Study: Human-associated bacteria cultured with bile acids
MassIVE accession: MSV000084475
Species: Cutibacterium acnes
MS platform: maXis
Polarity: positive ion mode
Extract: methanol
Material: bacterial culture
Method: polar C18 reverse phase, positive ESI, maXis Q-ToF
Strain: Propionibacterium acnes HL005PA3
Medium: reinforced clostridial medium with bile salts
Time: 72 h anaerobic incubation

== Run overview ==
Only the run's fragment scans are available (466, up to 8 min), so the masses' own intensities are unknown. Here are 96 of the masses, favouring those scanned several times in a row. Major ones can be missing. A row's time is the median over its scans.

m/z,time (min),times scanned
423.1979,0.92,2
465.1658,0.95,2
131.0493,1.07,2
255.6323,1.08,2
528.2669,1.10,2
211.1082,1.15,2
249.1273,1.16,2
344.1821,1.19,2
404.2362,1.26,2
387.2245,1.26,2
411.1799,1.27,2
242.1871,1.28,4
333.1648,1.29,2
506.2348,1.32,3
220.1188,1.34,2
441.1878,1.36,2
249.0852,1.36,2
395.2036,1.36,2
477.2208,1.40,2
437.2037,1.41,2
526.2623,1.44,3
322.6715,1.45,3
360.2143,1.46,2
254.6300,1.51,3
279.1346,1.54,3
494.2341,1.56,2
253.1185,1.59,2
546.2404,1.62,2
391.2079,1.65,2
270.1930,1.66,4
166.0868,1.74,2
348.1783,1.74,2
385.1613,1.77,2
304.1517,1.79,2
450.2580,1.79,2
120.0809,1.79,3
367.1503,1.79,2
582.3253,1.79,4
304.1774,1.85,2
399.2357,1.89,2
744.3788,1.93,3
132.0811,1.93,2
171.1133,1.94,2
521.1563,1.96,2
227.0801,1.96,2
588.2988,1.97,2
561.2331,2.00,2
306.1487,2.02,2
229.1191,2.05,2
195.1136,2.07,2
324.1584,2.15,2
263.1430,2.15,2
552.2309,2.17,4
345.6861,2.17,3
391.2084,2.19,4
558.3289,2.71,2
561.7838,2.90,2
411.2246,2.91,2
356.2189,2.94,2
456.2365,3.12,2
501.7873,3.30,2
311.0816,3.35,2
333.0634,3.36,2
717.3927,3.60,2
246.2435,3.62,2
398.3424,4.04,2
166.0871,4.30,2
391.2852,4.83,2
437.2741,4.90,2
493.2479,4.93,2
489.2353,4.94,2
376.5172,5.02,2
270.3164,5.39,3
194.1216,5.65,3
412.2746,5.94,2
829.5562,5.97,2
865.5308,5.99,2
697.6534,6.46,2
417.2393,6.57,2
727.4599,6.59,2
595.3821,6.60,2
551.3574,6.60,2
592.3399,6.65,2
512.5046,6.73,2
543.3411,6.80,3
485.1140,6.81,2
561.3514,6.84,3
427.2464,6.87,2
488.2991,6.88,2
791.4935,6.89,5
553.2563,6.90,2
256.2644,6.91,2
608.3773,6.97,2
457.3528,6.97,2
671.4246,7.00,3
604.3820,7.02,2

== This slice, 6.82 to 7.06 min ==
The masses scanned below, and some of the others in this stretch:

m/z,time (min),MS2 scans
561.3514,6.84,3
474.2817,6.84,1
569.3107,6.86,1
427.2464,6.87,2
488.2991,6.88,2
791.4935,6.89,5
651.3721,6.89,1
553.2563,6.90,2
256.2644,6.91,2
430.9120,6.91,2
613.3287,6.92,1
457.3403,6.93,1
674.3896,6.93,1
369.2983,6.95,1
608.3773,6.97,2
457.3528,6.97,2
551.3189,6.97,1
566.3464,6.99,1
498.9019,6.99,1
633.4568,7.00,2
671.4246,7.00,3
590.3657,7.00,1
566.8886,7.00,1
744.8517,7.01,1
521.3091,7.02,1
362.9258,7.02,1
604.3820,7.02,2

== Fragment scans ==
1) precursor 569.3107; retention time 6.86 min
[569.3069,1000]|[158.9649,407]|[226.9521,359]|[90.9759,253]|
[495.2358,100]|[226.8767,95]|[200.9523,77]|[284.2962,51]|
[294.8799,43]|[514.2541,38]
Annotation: Best ion formula, uncertain: C31H46NaO8+. A better scan would help confirm this.

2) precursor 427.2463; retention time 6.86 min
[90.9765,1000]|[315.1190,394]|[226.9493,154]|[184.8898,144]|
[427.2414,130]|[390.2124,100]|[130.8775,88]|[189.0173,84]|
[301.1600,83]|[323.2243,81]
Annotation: Best ion formula, uncertain: C24H36NaO5+. A better scan would help confirm this. Some main peaks are unassigned, so the spectrum may be mixed.

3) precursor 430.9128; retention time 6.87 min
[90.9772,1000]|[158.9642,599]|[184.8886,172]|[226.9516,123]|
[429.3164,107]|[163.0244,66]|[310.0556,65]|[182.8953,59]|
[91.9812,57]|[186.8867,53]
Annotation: Likely salt cluster ion. (p = 0.84)

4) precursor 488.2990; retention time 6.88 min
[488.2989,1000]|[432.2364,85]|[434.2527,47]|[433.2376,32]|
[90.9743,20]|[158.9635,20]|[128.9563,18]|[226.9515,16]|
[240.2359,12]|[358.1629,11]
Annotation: Best ion formula, uncertain: C26H43NNaO6+.

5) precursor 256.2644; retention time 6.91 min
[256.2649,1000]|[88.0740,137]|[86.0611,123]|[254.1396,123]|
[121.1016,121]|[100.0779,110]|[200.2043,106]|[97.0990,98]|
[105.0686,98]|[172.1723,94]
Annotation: The ion is C16H34NO+. A better scan would help confirm this.

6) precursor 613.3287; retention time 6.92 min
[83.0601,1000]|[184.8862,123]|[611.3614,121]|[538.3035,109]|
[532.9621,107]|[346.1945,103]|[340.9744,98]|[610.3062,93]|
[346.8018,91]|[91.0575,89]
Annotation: Best ion formula, uncertain: C34H37N12+. A better scan would help confirm this. (p = 0.74).
Peak assignments:
  538.3035 C28H34N12+•
  83.0601 C4H7N2+

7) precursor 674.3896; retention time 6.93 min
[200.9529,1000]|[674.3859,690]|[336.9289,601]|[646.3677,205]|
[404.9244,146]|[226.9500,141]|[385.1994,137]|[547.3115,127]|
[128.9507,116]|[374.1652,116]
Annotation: No confident formula. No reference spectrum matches.

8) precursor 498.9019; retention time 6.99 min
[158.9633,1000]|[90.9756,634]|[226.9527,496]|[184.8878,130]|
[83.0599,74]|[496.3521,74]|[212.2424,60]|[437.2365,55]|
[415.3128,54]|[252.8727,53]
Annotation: Likely salt cluster ion. (p = 0.80)

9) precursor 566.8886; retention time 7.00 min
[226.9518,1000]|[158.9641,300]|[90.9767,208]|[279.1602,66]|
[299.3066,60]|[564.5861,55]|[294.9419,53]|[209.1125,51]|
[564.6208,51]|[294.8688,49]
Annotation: Likely salt cluster ion. (p = 0.80)

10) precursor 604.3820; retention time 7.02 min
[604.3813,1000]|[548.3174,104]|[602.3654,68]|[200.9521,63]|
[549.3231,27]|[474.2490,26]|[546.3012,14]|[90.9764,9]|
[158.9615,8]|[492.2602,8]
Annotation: Tentative formulas, best first: C32H55NNaO8+ 0.16. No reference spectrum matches.

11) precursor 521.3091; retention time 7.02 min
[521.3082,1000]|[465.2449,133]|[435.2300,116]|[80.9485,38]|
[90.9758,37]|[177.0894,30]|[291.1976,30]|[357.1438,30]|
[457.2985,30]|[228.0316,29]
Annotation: Neutral losses: C4H8 to 465.2449. No confident formula. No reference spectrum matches.

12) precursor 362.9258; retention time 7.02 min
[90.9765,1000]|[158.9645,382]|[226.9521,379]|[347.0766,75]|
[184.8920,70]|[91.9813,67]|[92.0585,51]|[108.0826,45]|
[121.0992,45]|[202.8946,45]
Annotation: Likely salt cluster ion. (p = 0.80)

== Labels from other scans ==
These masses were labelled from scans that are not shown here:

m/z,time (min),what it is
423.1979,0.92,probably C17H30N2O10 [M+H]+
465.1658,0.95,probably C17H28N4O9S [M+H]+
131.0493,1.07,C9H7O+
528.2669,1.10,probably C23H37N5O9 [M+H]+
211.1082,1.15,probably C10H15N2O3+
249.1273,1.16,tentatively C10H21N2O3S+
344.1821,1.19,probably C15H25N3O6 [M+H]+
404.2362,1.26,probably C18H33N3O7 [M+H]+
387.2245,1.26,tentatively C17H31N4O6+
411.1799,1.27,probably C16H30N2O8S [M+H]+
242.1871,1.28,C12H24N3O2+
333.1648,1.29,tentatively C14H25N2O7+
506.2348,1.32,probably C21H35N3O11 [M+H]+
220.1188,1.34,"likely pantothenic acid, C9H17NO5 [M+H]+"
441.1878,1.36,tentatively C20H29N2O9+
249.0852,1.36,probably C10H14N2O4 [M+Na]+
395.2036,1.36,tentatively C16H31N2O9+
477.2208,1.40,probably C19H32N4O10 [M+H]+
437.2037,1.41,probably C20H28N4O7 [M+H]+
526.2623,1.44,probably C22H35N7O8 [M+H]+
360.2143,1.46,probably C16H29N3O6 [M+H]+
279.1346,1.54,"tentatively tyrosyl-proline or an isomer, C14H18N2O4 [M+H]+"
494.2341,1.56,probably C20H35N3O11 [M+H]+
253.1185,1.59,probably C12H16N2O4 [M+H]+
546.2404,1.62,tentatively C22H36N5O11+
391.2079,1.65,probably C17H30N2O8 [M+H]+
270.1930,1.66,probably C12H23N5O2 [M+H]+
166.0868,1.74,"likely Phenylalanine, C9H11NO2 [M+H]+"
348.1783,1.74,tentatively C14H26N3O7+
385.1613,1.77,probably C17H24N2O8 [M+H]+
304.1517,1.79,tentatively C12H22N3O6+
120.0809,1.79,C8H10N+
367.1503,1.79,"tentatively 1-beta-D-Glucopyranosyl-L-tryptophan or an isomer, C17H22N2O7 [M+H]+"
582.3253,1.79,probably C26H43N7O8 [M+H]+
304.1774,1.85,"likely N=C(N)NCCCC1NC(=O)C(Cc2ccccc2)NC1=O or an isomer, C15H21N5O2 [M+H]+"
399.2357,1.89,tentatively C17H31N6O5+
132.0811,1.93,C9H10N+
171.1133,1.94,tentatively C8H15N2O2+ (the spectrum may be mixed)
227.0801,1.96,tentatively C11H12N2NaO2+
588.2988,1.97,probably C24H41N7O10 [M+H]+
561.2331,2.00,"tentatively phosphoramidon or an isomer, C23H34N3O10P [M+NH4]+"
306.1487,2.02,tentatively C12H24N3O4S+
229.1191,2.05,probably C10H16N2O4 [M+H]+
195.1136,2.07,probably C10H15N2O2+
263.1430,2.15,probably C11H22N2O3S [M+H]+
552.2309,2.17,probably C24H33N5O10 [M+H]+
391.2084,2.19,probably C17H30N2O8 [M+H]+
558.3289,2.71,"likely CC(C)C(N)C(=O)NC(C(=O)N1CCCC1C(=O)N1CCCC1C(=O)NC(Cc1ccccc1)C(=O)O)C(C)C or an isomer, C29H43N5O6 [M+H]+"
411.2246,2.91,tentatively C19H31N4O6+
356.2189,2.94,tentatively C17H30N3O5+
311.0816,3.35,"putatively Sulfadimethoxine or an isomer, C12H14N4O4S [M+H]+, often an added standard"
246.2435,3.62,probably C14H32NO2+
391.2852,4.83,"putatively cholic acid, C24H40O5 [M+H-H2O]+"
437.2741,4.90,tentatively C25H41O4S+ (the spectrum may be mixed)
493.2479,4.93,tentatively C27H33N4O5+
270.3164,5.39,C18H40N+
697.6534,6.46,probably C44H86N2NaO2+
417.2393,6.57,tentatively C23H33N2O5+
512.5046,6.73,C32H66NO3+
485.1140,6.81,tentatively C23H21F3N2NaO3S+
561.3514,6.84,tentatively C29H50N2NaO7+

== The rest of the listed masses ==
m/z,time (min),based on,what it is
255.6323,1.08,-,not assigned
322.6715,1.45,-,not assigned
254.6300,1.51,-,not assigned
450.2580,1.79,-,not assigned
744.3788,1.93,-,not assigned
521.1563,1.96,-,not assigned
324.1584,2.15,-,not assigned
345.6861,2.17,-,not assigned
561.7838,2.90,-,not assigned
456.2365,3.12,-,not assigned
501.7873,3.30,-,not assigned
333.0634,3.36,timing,"probably [M+Na]+ of the molecule that gives 311.0816 (putatively Sulfadimethoxine or an isomer), often an added standard"
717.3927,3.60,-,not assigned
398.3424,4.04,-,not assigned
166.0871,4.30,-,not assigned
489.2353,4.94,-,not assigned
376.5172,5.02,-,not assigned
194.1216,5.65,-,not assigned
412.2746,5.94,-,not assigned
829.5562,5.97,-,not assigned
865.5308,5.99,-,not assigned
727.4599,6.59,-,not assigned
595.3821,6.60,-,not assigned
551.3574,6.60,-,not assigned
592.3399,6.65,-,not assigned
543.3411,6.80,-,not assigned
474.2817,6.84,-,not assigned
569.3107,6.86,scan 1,tentatively C31H46NaO8+
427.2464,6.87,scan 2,tentatively C24H36NaO5+ (the spectrum may be mixed)
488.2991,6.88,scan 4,tentatively C26H43NNaO6+
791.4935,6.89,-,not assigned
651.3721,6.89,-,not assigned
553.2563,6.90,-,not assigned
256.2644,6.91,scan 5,probably C16H34NO+
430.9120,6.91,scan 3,probably a salt cluster ion
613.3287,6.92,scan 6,tentatively C34H37N12+
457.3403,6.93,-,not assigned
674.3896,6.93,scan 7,not assigned
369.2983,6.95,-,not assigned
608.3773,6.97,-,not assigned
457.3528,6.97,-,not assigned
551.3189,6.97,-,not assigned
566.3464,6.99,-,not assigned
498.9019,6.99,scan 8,probably a salt cluster ion
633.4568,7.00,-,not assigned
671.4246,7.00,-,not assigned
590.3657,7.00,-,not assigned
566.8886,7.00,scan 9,probably a salt cluster ion
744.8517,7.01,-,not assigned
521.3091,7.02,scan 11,not assigned
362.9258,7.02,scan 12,probably a salt cluster ion
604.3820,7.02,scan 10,not assigned

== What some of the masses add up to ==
- At 3.35 min, 2 masses probably come from one molecule, putatively Sulfadimethoxine or an isomer (C12H14N4O4S), often an added standard: 311.0816 [M+H]+ and 333.0634 [M+Na]+.